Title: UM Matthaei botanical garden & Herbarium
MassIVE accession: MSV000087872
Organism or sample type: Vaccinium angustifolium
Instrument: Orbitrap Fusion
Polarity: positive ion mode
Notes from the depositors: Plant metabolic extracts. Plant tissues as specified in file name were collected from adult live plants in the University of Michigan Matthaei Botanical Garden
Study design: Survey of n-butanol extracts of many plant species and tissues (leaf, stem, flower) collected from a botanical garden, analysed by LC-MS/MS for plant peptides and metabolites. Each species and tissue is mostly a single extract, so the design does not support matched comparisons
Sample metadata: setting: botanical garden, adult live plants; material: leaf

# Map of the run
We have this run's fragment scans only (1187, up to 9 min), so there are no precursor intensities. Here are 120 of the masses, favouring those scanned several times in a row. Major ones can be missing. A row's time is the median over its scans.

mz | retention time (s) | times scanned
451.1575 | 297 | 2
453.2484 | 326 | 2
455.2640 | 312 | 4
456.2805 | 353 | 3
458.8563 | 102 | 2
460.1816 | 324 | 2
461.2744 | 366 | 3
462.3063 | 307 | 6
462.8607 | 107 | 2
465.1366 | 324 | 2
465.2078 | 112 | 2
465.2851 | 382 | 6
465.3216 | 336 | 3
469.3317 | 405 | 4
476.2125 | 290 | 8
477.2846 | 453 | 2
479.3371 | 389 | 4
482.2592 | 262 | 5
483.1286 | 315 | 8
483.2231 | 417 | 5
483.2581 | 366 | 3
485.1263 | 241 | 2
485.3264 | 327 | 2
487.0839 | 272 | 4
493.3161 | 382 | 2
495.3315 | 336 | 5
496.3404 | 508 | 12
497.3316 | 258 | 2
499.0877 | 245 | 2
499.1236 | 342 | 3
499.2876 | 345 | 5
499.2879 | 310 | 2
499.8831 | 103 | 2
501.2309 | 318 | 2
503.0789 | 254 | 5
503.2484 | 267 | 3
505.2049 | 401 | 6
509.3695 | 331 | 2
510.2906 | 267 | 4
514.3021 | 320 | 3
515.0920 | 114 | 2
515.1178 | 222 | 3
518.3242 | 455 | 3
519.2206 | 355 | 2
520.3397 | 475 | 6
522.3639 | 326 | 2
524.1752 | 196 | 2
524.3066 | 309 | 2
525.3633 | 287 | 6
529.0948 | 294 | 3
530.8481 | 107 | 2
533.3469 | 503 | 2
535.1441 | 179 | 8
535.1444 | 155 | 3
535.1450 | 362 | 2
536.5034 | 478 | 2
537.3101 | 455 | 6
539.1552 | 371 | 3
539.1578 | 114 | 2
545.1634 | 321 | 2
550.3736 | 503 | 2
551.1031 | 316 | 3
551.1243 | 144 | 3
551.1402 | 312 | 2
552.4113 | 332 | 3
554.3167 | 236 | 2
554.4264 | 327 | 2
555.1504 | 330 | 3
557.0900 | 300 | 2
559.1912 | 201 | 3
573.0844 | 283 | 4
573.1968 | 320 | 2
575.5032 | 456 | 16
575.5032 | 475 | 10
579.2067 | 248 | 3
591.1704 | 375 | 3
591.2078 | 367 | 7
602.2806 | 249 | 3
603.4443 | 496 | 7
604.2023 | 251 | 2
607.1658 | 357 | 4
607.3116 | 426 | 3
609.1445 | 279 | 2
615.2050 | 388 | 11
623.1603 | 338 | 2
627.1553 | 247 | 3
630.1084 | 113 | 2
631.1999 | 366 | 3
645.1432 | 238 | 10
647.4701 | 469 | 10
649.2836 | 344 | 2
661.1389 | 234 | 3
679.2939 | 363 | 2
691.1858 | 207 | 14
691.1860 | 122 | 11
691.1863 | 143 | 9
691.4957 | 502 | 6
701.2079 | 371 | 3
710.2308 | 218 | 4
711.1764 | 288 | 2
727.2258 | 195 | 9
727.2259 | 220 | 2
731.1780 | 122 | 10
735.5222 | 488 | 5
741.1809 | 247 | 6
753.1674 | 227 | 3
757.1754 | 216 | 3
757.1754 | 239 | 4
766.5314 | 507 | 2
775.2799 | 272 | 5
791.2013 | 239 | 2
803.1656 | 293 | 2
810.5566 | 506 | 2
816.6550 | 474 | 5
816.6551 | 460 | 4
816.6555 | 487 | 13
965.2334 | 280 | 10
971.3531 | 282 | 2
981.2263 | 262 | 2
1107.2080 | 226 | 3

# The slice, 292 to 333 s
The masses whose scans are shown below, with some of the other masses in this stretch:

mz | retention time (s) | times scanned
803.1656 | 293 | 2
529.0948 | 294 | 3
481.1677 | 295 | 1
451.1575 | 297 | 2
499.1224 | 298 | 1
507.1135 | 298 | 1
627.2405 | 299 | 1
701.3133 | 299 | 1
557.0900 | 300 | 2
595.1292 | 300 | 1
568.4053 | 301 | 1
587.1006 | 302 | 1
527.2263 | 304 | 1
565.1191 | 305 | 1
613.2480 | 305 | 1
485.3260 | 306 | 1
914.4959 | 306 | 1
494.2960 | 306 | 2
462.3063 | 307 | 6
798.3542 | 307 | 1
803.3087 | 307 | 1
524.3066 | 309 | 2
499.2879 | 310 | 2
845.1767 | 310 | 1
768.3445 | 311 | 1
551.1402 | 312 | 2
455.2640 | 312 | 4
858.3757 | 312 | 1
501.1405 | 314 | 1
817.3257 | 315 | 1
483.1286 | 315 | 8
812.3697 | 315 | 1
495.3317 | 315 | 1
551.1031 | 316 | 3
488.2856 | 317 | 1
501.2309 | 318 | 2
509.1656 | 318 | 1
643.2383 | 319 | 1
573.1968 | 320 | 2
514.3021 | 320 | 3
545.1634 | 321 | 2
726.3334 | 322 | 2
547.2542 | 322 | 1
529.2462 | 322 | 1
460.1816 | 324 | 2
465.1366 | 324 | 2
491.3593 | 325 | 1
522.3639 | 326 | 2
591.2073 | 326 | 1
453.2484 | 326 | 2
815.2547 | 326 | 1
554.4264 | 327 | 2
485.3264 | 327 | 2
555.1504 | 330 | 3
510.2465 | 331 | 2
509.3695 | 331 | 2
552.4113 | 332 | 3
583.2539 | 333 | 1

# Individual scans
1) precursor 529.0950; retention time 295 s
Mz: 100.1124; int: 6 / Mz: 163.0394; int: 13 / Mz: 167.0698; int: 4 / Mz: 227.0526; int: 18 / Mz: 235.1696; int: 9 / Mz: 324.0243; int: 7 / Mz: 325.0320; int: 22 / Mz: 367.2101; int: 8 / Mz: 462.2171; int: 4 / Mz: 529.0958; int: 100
The ion is C23H22NaO13+. Estimated probability 0.92.
Annotated peaks: 529.0958 C23H22NaO13+ (precursor); 325.0320 C15H10NaO7+; 324.0243 C15H9NaO7+•; 227.0526 C8H12NaO6+; 167.0698 C9H11O3+; 163.0394 C9H7O3+
Ranked candidates for C23H22O13 [M+Na]+: CC(=O)C(O)C1OC(Oc2c(-c3ccc(O)c(O)c3)oc3cc(O)cc(O)c3c2=O)C(O)C(O)C1O (11%); CC(O)C(=O)C1OC(Oc2cc3oc(-c4ccc(O)cc4)c(O)c(=O)c3c(O)c2O)C(O)C(O)C1O (4%); Quercetin-3-O-glucosyl-6''-acetate, CC(=O)OCC1OC(Oc2c(-c3ccc(O)c(O)c3)oc3cc(O)cc(O)c3c2=O)C(O)C(O)C1O (4%); CC(=O)OCC1OC(Oc2cc(-c3oc4cc(O)cc(O)c4c(=O)c3O)ccc2O)C(O)C(O)C1O (3%); something else (78%)

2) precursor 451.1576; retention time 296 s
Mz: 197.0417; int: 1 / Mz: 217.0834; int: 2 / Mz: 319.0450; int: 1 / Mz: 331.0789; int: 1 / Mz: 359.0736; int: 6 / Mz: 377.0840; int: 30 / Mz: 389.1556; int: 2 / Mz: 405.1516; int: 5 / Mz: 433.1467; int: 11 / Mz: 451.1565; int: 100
Ion C20H28NaO10+, likely [M+Na]+ of C20H28O10; structure open. Estimated probability 0.99. Likely class: Organooxygen compounds.
Annotated peaks: 451.1565 C20H28NaO10+ (precursor); 433.1467 C20H26NaO9+ (loss of H2O); 405.1516 C19H26NaO8+ (loss of CH2O2); 377.0840 C16H18NaO9+ (loss of C4H10O); 217.0834 C11H14NaO3+; 197.0417 C7H10NaO5+

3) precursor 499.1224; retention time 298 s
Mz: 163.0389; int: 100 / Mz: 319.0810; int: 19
Isochlorogenic acid A, O=C(C=Cc1ccc(O)c(O)c1)OC1CC(O)(C(=O)O)CC(OC(=O)C=Cc2ccc(O)c(O)c2)C1O or a close isomer (C25H24O12, [M+H-H2O]+). Estimated probability 0.92. Likely class: Organooxygen compounds.
Annotated peaks: 319.0810 C16H15O7+ (loss of C9H8O4); 163.0389 C9H7O3+
Ranked candidates: Isochlorogenic acid A, O=C(C=Cc1ccc(O)c(O)c1)OC1CC(O)(C(=O)O)CC(OC(=O)C=Cc2ccc(O)c(O)c2)C1O as [M+H-H2O]+ (40%); 3,4-di-O-caffeoylquinic acid, O=C(C=Cc1ccc(O)c(O)c1)OC1CC(O)(C(=O)O)CC(O)C1OC(=O)C=Cc1ccc(O)c(O)c1 as [M+H-H2O]+ (6%); Cynarin, O=C(C=Cc1ccc(O)c(O)c1)OC1CC(OC(=O)C=Cc2ccc(O)c(O)c2)(C(=O)O)CC(O)C1O as [M+H-H2O]+ (6%); 3,4-Dicaffeoyl-1,5-quinolactone, O=C(C=Cc1ccc(O)c(O)c1)OC1CC2(O)CC(OC2=O)C1OC(=O)C=Cc1ccc(O)c(O)c1 as [M+H]+ (5%); something else (43%)

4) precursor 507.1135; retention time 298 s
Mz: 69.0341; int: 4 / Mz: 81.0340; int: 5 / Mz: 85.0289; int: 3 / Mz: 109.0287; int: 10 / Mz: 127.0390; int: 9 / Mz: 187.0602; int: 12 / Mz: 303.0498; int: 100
Level 2: Quercetin-3-O-glucosyl-6''-acetate | C23H22O13 | [M+H]+ | CC(=O)OCC1OC(Oc2c(-c3ccc(O)c(O)c3)oc3cc(O)cc(O)c3c2=O)C(O)C(O)C1O Regioisomers cannot be ruled out by MS2. Class: Phenylpropanoids and polyketides / Flavonoids.
Annotated peaks: 303.0498 C15H11O7+; 187.0602 C8H11O5+; 127.0390 C6H7O3+; 109.0287 C6H5O2+; 81.0340 C5H5O+

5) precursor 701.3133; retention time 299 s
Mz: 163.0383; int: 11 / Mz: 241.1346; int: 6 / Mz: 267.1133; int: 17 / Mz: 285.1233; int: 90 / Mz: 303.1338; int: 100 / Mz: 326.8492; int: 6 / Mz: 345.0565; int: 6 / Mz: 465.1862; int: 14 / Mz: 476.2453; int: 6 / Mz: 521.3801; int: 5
Ion formula probably C32H54KO14+. Another ion of the same compound would help confirm this.

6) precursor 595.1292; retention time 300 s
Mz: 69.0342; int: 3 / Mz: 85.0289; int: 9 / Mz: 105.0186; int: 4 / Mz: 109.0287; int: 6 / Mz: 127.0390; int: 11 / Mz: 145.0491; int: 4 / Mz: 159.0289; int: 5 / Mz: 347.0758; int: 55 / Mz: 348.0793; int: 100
Ion formula probably C26H27O16+. Estimated probability 0.80.
Annotated peaks: 347.0758 C17H15O8+; 159.0289 C6H7O5+; 127.0390 C6H7O3+; 109.0287 C6H5O2+; 85.0289 C4H5O2+

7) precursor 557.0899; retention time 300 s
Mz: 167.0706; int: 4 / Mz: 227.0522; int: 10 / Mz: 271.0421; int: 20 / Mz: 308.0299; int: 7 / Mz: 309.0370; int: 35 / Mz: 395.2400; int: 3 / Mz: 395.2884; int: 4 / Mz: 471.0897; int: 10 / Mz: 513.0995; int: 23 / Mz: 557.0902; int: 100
Ion C24H22NaO14+, likely [M+Na]+ of C24H22O14; structure open. Estimated probability 0.97. Likely class: Flavonoids.
Annotated peaks: 557.0902 C24H22NaO14+ (precursor); 513.0995 C23H22NaO12+ (loss of CO2); 471.0897 C21H20NaO11+ (loss of C3H2O3); 309.0370 C15H10NaO6+; 308.0299 C15H9NaO6+•; 271.0421 C9H12NaO8+; 227.0522 C8H12NaO6+; 167.0706 C9H11O3+
Ranked candidates for C24H22O14 [M+Na]+: UNII-Y21Y84KXUM, O=C(O)CC(=O)OCC1OC(Oc2c(-c3ccc(O)cc3)oc3cc(O)cc(O)c3c2=O)C(O)C(O)C1O (49%); O=C(O)CC(=O)OC1C(O)C(CO)OC(Oc2c(-c3ccc(O)cc3)oc3cc(O)cc(O)c3c2=O)C1O (13%); O=C(O)CC(=O)OC1C(CO)OC(Oc2c(-c3ccc(O)cc3)oc3cc(O)cc(O)c3c2=O)C(O)C1O (11%); something else (27%)

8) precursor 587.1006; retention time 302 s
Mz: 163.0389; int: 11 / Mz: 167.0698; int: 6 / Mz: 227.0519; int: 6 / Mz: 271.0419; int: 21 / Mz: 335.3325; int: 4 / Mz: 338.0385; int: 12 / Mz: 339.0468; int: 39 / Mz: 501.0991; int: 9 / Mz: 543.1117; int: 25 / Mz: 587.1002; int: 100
Ion C25H24NaO15+, likely [M+Na]+ of C25H24O15; structure open. Estimated probability 0.97. Likely class: Flavonoids.
Annotated peaks: 587.1002 C25H24NaO15+ (precursor); 543.1117 C24H24NaO13+ (loss of CO2); 501.0991 C22H22NaO12+ (loss of C3H2O3); 339.0468 C16H12NaO7+; 338.0385 C16H11NaO7+•; 271.0419 C9H12NaO8+; 227.0519 C8H12NaO6+; 167.0698 C9H11O3+; 163.0389 C9H7O3+
Ranked candidates for C25H24O15 [M+Na]+: Isorhamnetin 3-(6''-malonylglucoside), COc1cc(-c2oc3cc(O)cc(O)c3c(=O)c2OC2OC(COC(=O)CC(=O)O)C(O)C(O)C2O)ccc1O (23%); COc1cc(O)c2c(=O)c(OC3OC(COC(=O)CC(=O)O)C(O)C(O)C3O)c(-c3ccc(O)c(O)c3)oc2c1 (in silico) (9%); COc1ccc(-c2oc3cc(O)cc(O)c3c(=O)c2OC2OC(COC(=O)CC(=O)O)C(O)C(O)C2O)cc1O (in silico) (3%); something else (65%)

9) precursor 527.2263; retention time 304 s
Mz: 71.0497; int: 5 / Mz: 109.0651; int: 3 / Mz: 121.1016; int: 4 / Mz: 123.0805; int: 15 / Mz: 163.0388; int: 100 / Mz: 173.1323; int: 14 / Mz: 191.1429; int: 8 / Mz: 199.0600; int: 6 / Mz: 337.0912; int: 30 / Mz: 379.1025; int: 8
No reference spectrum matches. Formula candidates: C29H35O9+, score 0.41. Small ions: 173.1323 C13H17+.

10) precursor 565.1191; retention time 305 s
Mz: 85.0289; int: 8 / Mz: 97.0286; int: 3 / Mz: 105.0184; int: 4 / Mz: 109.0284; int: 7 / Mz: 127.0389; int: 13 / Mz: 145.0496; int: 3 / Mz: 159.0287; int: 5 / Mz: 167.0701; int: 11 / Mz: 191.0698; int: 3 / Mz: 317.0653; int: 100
Elutes with scan 8, and together they fit one molecule, C25H24O15, as [M+Na]+ there and [M+H]+ here. Likely Isorhamnetin 3-(6''-malonylglucoside), COc1cc(-c2oc3cc(O)cc(O)c3c(=O)c2OC2OC(COC(=O)CC(=O)O)C(O)C(O)C2O)ccc1O or a close isomer (C25H24O15, [M+H]+). Estimated probability 0.88. Likely class: Flavonoids.
Annotated peaks: 317.0653 C16H13O7+; 167.0701 C9H11O3+; 159.0287 C6H7O5+; 127.0389 C6H7O3+; 109.0284 C6H5O2+; 85.0289 C4H5O2+
Ranked candidates for C25H24O15 [M+H]+: Isorhamnetin 3-(6''-malonylglucoside), COc1cc(-c2oc3cc(O)cc(O)c3c(=O)c2OC2OC(COC(=O)CC(=O)O)C(O)C(O)C2O)ccc1O (35%); something else (65%)

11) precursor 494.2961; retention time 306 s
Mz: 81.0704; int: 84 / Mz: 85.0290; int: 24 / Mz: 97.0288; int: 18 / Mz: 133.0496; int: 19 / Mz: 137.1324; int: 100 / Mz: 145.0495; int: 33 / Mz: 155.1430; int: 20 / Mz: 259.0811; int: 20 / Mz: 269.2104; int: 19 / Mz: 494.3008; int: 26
Ion C23H44NO10+, likely [M+NH4]+ of C23H40O10; structure open. Estimated probability 0.90.
Annotated peaks: 494.3008 C23H44NO10+ (precursor); 269.2104 C16H29O3+; 259.0811 C11H15O7+; 155.1430 C10H19O+; 145.0495 C6H9O4+; 137.1324 C10H17+; 133.0496 C5H9O4+; 97.0288 C5H5O2+; 85.0290 C4H5O2+; 81.0704 C6H9+

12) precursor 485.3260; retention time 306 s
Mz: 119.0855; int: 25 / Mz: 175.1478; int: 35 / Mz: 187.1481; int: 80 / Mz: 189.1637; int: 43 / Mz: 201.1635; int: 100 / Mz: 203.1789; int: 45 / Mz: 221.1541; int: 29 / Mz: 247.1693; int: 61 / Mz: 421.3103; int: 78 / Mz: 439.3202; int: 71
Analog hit: ilexgeninA | CC1CCC2(C(=O)O)CCC3(C)C(=CCC4C5(C)CCC(O)C(C)(C(=O)O)C5CCC43C)C2C1(C)O | [M+H]+ | delta -18.0106 | -H2O. That gives C30H45O5+. Treat the relationship as a lead only.
Annotated peaks: 439.3202 C29H43O3+ (loss of CH2O2); 421.3103 C29H41O2+ (loss of CH2O2 + H2O); 247.1693 C16H23O2+; 221.1541 C14H21O2+; 201.1635 C15H21+; 189.1637 C14H21+; 187.1481 C14H19+; 175.1478 C13H19+; 119.0855 C9H11+

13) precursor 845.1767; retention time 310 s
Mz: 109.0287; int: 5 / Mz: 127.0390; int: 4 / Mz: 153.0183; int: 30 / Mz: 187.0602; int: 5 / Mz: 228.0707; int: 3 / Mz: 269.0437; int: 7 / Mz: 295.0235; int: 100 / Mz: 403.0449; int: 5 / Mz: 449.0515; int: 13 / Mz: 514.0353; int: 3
Ion formula probably C38H37O22+. Estimated probability 0.61.
Annotated peaks: 449.0515 C23H13O10+; 269.0437 C15H9O5+; 187.0602 C8H11O5+; 153.0183 C7H5O4+; 109.0287 C6H5O2+

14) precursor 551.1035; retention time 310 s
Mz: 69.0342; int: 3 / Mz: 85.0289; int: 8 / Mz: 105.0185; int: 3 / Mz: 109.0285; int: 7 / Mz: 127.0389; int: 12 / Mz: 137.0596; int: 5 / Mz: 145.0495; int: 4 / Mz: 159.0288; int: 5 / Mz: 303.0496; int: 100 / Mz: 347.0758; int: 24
Putatively Quercetin 3-O-malonylglucoside (C24H22O15, [M+H]+): O=C(O)CC(=O)OCC1OC(Oc2c(-c3ccc(O)c(O)c3)oc3cc(O)cc(O)c3c2=O)C(O)C(O)C1O Regioisomers cannot be ruled out by MS2. (Phenylpropanoids and polyketides > Flavonoids).
Annotated peaks: 303.0496 C15H11O7+; 159.0288 C6H7O5+; 145.0495 C6H9O4+; 127.0389 C6H7O3+; 109.0285 C6H5O2+; 105.0185 C3H5O4+; 85.0289 C4H5O2+; 69.0342 C4H5O+

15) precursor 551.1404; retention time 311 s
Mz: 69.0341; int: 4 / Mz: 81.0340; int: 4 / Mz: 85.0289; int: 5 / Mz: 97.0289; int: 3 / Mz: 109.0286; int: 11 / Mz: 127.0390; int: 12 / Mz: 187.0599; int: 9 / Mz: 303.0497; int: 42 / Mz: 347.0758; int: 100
Ion C25H27O14+, likely [M+H]+ of C25H26O14; structure open. Estimated probability 0.98. Likely class: Flavonoids.
Annotated peaks: 347.0758 C17H15O8+; 303.0497 C15H11O7+; 187.0599 C8H11O5+; 127.0390 C6H7O3+; 109.0286 C6H5O2+; 85.0289 C4H5O2+; 81.0340 C5H5O+

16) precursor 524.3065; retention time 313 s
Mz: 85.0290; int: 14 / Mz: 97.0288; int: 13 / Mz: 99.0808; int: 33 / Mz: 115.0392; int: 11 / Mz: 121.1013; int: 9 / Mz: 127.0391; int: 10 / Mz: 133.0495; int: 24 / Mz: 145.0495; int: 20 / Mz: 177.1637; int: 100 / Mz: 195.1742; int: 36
Ion C24H46NO11+, likely [M+NH4]+ of C24H42O11; structure open. Estimated probability 0.94. Likely class: Prenol lipids.
Annotated peaks: 195.1742 C13H23O+; 177.1637 C13H21+; 145.0495 C6H9O4+; 133.0495 C5H9O4+; 127.0391 C6H7O3+; 121.1013 C9H13+; 115.0392 C5H7O3+; 99.0808 C6H11O+; 97.0288 C5H5O2+; 85.0290 C4H5O2+

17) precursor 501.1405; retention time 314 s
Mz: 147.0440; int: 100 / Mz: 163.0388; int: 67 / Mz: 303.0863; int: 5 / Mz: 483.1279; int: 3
Ion C25H25O11+, likely [M+H]+ of C25H24O11; structure open. Estimated probability 0.97. Likely class: Organooxygen compounds.
Annotated peaks: 303.0863 C16H15O6+ (loss of C9H10O5); 163.0388 C9H7O3+; 147.0440 C9H7O2+
Ranked candidates for C25H24O11 [M+H]+: O=C(C=Cc1ccc(O)c(O)c1)OC1CC(O)(C(=O)O)CC(O)C1OC(=O)C=Cc1ccc(O)cc1 (5%); O=C(C=Cc1cccc(O)c1)OC1CC(O)(C(=O)O)CC(O)C1OC(=O)C=Cc1ccc(O)c(O)c1 (5%); something else (90%)

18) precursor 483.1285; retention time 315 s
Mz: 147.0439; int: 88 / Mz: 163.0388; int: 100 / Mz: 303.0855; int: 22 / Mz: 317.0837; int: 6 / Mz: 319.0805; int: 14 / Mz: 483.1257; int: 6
Elutes with scan 17, and together they fit one molecule, C25H24O11, as [M+H]+ there and [M+H-H2O]+ here. So this ion is probably C25H23O10+.
Annotated peaks: 483.1257 C25H23O10+ (precursor); 319.0805 C16H15O7+ (loss of C9H8O3); 303.0855 C16H15O6+ (loss of C9H8O4); 163.0388 C9H7O3+; 147.0439 C9H7O2+

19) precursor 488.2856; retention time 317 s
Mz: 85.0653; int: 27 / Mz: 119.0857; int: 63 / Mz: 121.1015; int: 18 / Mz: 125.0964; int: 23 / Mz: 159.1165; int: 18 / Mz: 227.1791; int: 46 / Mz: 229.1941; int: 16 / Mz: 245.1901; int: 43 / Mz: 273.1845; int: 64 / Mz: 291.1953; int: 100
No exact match. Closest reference: a known compound, C=CC1(C)CC(O)C2C(C)C(=O)OC2C1C(C)=COC1OC(CO)C(O)C(O)C1O ([M+NH4]+ 446.2385), shifted by +42.0470 (+C3H6). That gives C24H38O9 ([M+NH4]+). The scaffold is a hypothesis.
Annotated peaks: 291.1953 C18H27O3+ (loss of C6H15NO6); 245.1901 C17H25O+; 227.1791 C17H23+; 159.1165 C12H15+; 125.0964 C8H13O+; 121.1015 C9H13+; 119.0857 C9H11+; 85.0653 C5H9O+

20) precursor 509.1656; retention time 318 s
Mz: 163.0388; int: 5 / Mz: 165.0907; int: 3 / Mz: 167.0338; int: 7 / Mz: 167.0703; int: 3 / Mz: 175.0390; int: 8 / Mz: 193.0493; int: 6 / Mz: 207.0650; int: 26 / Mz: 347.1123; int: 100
Ion C24H29O12+, likely [M+H]+ of C24H28O12; structure open. Estimated probability 0.98. Likely class: Flavonoids.
Annotated peaks: 347.1123 C18H19O7+ (loss of C6H10O5); 207.0650 C11H11O4+; 193.0493 C10H9O4+; 175.0390 C10H7O3+; 167.0338 C8H7O4+; 163.0388 C9H7O3+
Ranked candidates for C24H28O12 [M+H]+: COc1cc(O)c2c(c1)OC(c1cc(OC)c(OC3OC(CO)C(O)C(O)C3O)c(OC)c1)CC2=O (in silico) (6%); COc1c(O)cc(C2CC(=O)c3c(O)c(C)c(OC4OC(CO)C(O)C(O)C4O)c(C)c3O2)cc1O (6%); COc1cc(O)c2c(c1)OC(c1cc(OC)c(O)c(OC)c1)C(OC1OC(CO)C(O)C(O)C1O)=C2 (5%); COc1cc(O)c(C(=O)C=Cc2cc(OC)c(O)c(OC)c2)c(OC2OC(CO)C(O)C(O)C2O)c1 (in silico) (4%); something else (79%)

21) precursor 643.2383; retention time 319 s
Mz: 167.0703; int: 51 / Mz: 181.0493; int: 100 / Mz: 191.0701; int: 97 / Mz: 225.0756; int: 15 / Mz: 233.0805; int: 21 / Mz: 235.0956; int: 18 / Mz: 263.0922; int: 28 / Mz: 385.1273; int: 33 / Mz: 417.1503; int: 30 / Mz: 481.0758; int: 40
Tentative: HDPP-syringaresinol (C33H38O13, [M+H]+), COc1cc(C(=O)C(CO)Oc2c(OC)cc(C3OCC4C(c5cc(OC)c(O)c(OC)c5)OCC34)cc2OC)cc(OC)c1O, or a close isomer.
Annotated peaks: 385.1273 C21H21O7+; 263.0922 C14H15O5+; 233.0805 C13H13O4+; 225.0756 C11H13O5+; 191.0701 C11H11O3+; 181.0493 C9H9O4+; 167.0703 C9H11O3+

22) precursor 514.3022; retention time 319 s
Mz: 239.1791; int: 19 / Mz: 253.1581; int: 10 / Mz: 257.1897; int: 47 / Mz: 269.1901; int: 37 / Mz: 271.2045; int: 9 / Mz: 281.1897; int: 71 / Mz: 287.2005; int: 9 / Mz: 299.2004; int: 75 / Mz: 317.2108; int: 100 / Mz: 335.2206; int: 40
Ion C26H44NO9+, likely [M+NH4]+ of C26H40O9; structure open. Estimated probability 0.94.
Annotated peaks: 335.2206 C20H31O4+ (loss of C6H13NO5); 317.2108 C20H29O3+ (loss of C6H15NO6); 287.2005 C19H27O2+; 281.1897 C20H25O+; 269.1901 C19H25O+; 257.1897 C18H25O+; 253.1581 C18H21O+; 239.1791 C18H23+

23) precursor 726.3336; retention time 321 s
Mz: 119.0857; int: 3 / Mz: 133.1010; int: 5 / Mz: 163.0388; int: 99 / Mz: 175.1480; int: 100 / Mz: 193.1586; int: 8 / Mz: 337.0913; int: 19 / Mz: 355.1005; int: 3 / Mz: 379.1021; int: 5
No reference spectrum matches. Formula candidates: C35H52NO15+, score 0.66. Top candidate: [M+NH4]+ of C35H48O15. Assuming C35H52NO15+: assigned ions: 379.1021 C18H19O9+, 337.0913 C16H17O8+, 193.1586 C13H21O+, 175.1480 C13H19+, 163.0388 C9H7O3+, 133.1010 C10H13+.

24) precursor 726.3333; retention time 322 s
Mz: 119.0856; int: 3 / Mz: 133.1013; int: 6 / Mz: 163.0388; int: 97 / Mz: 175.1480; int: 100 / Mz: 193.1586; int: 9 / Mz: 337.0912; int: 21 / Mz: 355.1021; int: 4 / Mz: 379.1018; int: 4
Ion formula probably C35H52NO15+. Another ion of the same compound would help confirm this. Estimated probability 0.59.
Annotated peaks: 379.1018 C18H19O9+; 337.0912 C16H17O8+; 193.1586 C13H21O+; 175.1480 C13H19+; 163.0388 C9H7O3+; 133.1013 C10H13+

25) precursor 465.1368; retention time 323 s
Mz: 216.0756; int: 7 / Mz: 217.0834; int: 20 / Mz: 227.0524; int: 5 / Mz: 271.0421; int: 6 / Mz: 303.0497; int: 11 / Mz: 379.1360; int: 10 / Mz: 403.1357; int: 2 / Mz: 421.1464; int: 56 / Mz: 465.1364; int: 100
Ion C20H26NaO11+, likely [M+Na]+ of C20H26O11; structure open. Estimated probability 0.96.
Annotated peaks: 465.1364 C20H26NaO11+ (precursor); 421.1464 C19H26NaO9+ (loss of CO2); 379.1360 C17H24NaO8+ (loss of C3H2O3); 303.0497 C13H12NaO7+ (loss of C7H14O4); 271.0421 C9H12NaO8+ (loss of C11H14O3); 227.0524 C8H12NaO6+; 217.0834 C11H14NaO3+; 216.0756 C11H13NaO3+•
Ranked candidates for C20H26O11 [M+Na]+: CC=Cc1cc(OC)c(OC2OC(COC(=O)CC(=O)O)C(O)C(O)C2O)c(OC)c1 (in silico) (18%); something else (82%)

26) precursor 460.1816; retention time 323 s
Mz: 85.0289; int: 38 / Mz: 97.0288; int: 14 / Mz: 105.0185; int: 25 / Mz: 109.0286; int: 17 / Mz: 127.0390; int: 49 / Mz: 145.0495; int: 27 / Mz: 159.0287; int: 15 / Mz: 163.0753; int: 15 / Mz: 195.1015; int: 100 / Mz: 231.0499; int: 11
Comes out with scan 25, and the two masses fit one molecule, C20H26O11, as [M+Na]+ there and [M+NH4]+ here. The ion is then C20H30NO11+.
Annotated peaks: 231.0499 C9H11O7+; 195.1015 C11H15O3+; 163.0753 C10H11O2+; 159.0287 C6H7O5+; 145.0495 C6H9O4+; 127.0390 C6H7O3+; 109.0286 C6H5O2+; 105.0185 C3H5O4+; 97.0288 C5H5O2+; 85.0289 C4H5O2+
Ranked candidates for C20H26O11 [M+NH4]+: C=CCc1cc(OC)c(OC2OC(COC(=O)CC(=O)O)C(O)C(O)C2O)c(OC)c1 (in silico) (11%); something else (89%)

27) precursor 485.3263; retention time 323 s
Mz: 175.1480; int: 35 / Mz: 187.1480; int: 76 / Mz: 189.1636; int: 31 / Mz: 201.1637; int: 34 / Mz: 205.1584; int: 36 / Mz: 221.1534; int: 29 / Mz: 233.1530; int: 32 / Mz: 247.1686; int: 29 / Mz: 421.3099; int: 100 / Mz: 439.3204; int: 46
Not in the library, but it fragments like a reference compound (C=C(C)C1CCC2(C(=O)O)CCC3(C)C(CCC4C5(C)CCC(=O)C(C)(C)C5C(O)CC43C)C12) offset by +13.9793 = +O -H2. So [M+H]+ of C30H44O5. The link is tentative.
Annotated peaks: 421.3099 C29H41O2+ (loss of CH2O2 + H2O); 233.1530 C15H21O2+; 205.1584 C14H21O+; 201.1637 C15H21+; 189.1636 C14H21+; 187.1480 C14H19+; 175.1480 C13H19+

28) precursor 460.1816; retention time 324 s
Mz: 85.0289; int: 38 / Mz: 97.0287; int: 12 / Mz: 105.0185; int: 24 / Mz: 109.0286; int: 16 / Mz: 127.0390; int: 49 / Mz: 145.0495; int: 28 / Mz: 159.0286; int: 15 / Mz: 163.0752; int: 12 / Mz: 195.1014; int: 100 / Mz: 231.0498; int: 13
Comes out with scan 25, and the two masses fit one molecule, C20H26O11, as [M+Na]+ there and [M+NH4]+ here. That would make the ion C20H30NO11+.
Annotated peaks: 231.0498 C9H11O7+; 195.1014 C11H15O3+; 163.0752 C10H11O2+; 159.0286 C6H7O5+; 145.0495 C6H9O4+; 127.0390 C6H7O3+; 109.0286 C6H5O2+; 105.0185 C3H5O4+; 97.0287 C5H5O2+; 85.0289 C4H5O2+
Ranked candidates for C20H26O11 [M+NH4]+: C=CCc1cc(OC)c(OC2OC(COC(=O)CC(=O)O)C(O)C(O)C2O)c(OC)c1 (in silico) (11%); something else (89%)

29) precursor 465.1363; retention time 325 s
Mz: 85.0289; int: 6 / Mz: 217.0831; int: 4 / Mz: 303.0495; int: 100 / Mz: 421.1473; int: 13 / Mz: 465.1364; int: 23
Ion formula probably C22H25O11+. A better scan would help confirm this. Estimated probability 0.70.
Annotated peaks: 465.1364 C22H25O11+ (precursor); 303.0495 C15H11O7+ (loss of C7H14O4); 85.0289 C4H5O2+

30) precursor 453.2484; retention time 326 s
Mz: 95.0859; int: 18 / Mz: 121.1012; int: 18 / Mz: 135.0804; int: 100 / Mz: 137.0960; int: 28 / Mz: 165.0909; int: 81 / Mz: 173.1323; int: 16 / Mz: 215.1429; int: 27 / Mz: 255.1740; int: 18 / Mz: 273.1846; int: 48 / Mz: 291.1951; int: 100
Ion C24H37O8+, likely [M+H]+ of C24H36O8; structure open. Estimated probability 0.91.
Annotated peaks: 291.1951 C18H27O3+ (loss of C6H10O5); 273.1846 C18H25O2+ (loss of C6H12O6); 255.1740 C18H23O+ (loss of C6H14O7); 215.1429 C15H19O+; 173.1323 C13H17+; 165.0909 C10H13O2+; 137.0960 C9H13O+; 135.0804 C9H11O+; 121.1012 C9H13+; 95.0859 C7H11+

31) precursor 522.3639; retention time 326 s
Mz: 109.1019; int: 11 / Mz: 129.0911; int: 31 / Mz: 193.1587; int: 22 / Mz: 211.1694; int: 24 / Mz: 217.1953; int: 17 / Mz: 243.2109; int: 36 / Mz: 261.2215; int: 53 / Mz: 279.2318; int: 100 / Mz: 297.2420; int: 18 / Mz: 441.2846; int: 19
Ion formula probably C26H52NO9+. Estimated probability 0.51.
Annotated peaks: 441.2846 C24H41O7+; 297.2420 C18H33O3+; 279.2318 C18H31O2+; 261.2215 C18H29O+; 243.2109 C18H27+; 217.1953 C16H25+; 211.1694 C13H23O2+; 193.1587 C13H21O+; 129.0911 C7H13O2+; 109.1019 C8H13+

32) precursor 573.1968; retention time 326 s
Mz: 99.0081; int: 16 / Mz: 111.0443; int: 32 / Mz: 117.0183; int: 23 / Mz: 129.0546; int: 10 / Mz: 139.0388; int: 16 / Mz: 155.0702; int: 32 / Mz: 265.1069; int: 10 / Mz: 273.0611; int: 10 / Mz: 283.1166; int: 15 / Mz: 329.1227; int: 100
Ion formula probably C29H33O12+. Estimated probability 0.81.
Annotated peaks: 329.1227 C15H21O8+; 283.1166 C14H19O6+; 273.0611 C11H13O8+; 265.1069 C14H17O5+; 155.0702 C8H11O3+; 139.0388 C7H7O3+; 129.0546 C6H9O3+; 117.0183 C4H5O4+; 111.0443 C6H7O2+; 99.0081 C4H3O3+

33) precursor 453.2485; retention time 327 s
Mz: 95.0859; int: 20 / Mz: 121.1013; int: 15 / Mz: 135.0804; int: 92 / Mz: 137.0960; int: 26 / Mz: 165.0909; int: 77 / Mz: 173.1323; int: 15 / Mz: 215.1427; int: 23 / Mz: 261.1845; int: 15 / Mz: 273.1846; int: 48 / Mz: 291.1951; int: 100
Ion C24H37O8+, likely [M+H]+ of C24H36O8; structure open. Estimated probability 0.91.
Annotated peaks: 291.1951 C18H27O3+ (loss of C6H10O5); 273.1846 C18H25O2+ (loss of C6H12O6); 261.1845 C17H25O2+ (loss of C7H12O6); 215.1427 C15H19O+; 173.1323 C13H17+; 165.0909 C10H13O2+; 137.0960 C9H13O+; 135.0804 C9H11O+; 121.1013 C9H13+; 95.0859 C7H11+

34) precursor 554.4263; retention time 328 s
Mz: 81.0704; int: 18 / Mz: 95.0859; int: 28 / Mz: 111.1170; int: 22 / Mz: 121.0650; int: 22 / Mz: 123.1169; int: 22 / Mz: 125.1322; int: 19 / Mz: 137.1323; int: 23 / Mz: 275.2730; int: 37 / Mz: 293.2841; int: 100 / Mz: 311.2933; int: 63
Ion C28H60NO9+, likely [M+NH4]+ of C28H56O9; structure open. Estimated probability 0.78.
Annotated peaks: 293.2841 C20H37O+; 275.2730 C20H35+; 137.1323 C10H17+; 125.1322 C9H17+; 123.1169 C9H15+; 121.0650 C8H9O+; 111.1170 C8H15+; 95.0859 C7H11+; 81.0704 C6H9+

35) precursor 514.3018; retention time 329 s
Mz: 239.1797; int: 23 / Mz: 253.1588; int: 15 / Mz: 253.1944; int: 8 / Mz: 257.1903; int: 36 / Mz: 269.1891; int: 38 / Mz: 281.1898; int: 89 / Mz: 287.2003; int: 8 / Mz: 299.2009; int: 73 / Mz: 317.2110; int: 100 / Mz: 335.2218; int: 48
Ion C26H44NO9+, likely [M+NH4]+ of C26H40O9; structure open. Estimated probability 0.95.
Annotated peaks: 335.2218 C20H31O4+ (loss of C6H13NO5); 317.2110 C20H29O3+ (loss of C6H15NO6); 287.2003 C19H27O2+; 281.1898 C20H25O+; 269.1891 C19H25O+; 257.1903 C18H25O+; 253.1944 C19H25+; 253.1588 C18H21O+; 239.1797 C18H23+

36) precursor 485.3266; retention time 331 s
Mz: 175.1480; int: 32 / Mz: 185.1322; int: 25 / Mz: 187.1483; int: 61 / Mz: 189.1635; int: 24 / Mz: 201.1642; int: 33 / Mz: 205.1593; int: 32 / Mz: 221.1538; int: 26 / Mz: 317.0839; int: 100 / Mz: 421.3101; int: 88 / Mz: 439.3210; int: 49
The ion is C30H45O5+. Estimated probability 1.00. Likely class: Prenol lipids.
Annotated peaks: 439.3210 C29H43O3+ (loss of CH2O2); 421.3101 C29H41O2+ (loss of CH2O2 + H2O); 221.1538 C14H21O2+; 205.1593 C14H21O+; 201.1642 C15H21+; 189.1635 C14H21+; 187.1483 C14H19+; 185.1322 C14H17+; 175.1480 C13H19+

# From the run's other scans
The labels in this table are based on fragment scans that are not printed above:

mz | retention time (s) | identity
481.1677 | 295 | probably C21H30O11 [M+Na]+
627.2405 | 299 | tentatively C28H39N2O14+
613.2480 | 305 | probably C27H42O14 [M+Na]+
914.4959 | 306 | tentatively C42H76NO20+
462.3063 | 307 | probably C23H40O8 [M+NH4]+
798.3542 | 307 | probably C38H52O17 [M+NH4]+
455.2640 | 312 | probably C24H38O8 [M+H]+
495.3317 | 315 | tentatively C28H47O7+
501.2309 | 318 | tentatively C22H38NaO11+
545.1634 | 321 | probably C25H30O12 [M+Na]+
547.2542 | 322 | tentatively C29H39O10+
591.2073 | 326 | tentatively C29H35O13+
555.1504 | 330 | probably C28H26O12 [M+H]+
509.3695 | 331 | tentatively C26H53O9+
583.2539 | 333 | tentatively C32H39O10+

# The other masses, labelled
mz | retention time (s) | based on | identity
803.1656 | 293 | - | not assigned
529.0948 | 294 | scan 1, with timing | probably [M+Na]+ of the molecule that gives 507.1135 (putatively Quercetin-3-O-glucosyl-6''-acetate or an isomer)
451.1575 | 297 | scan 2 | probably C20H28O10 [M+Na]+
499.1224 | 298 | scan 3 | Isochlorogenic acid A or an isomer, C25H24O12 [M+H-H2O]+
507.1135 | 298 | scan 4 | putatively Quercetin-3-O-glucosyl-6''-acetate or an isomer, C23H22O13 [M+H]+
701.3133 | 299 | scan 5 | tentatively C32H54KO14+
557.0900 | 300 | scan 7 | probably C24H22O14 [M+Na]+
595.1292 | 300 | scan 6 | tentatively C26H27O16+
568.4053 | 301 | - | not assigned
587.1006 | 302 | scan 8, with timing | probably [M+Na]+ of the molecule that gives 565.1191 (likely Isorhamnetin 3-(6''-malonylglucoside) or an isomer)
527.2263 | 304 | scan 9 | not assigned
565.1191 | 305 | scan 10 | likely Isorhamnetin 3-(6''-malonylglucoside) or an isomer, C25H24O15 [M+H]+
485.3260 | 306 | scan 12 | C30H45O5+
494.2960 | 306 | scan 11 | probably C23H40O10 [M+NH4]+
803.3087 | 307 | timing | probably [M+Na]+ of the molecule that gives 798.3542 (C38H52O17)
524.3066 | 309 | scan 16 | probably C24H42O11 [M+NH4]+
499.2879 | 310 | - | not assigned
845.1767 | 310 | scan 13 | tentatively C38H37O22+
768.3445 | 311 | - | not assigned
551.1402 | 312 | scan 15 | probably C25H26O14 [M+H]+
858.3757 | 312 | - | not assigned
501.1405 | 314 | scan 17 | probably C25H24O11 [M+H]+
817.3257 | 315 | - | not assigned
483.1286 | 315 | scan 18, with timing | probably [M+H-H2O]+ of the molecule that gives 501.1405 (C25H24O11)
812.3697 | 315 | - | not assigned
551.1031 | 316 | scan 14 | putatively Quercetin 3-O-malonylglucoside or an isomer, C24H22O15 [M+H]+
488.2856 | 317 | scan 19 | probably C24H38O9 [M+NH4]+
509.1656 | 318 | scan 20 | probably C24H28O12 [M+H]+
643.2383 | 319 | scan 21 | tentatively HDPP-syringaresinol or an isomer, C33H38O13 [M+H]+
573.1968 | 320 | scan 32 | tentatively C29H33O12+
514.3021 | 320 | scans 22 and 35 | probably C26H40O9 [M+NH4]+
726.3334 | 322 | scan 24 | tentatively C35H52NO15+
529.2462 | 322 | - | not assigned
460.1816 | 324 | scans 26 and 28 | probably C20H26O11 [M+NH4]+
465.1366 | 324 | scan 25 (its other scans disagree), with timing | probably [M+Na]+ of the molecule that gives 460.1816 (C20H26O11)
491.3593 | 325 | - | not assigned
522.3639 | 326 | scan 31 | tentatively C26H52NO9+
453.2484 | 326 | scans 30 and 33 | probably C24H36O8 [M+H]+
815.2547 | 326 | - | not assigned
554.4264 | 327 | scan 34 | probably C28H56O9 [M+NH4]+
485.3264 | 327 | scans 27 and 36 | probably C30H44O5 [M+H]+
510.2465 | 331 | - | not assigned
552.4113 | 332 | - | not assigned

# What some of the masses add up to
- At 298 s, 2 masses probably come from one molecule, putatively Quercetin-3-O-glucosyl-6''-acetate or an isomer (C23H22O13): 507.1135 [M+H]+ and 529.0948 [M+Na]+.
- At 305 s, 2 masses probably come from one molecule, likely Isorhamnetin 3-(6''-malonylglucoside) or an isomer (C25H24O15): 565.1191 [M+H]+ and 587.1006 [M+Na]+.
- At 307 s, 2 masses probably come from one molecule, C38H52O17: 798.3542 [M+NH4]+ and 803.3087 [M+Na]+.
- At 314 s, 2 masses probably come from one molecule, C25H24O11: 501.1405 [M+H]+ and 483.1286 [M+H-H2O]+.
- At 324 s, 2 masses probably come from one molecule, C20H26O11: 460.1816 [M+NH4]+ and 465.1366 [M+Na]+.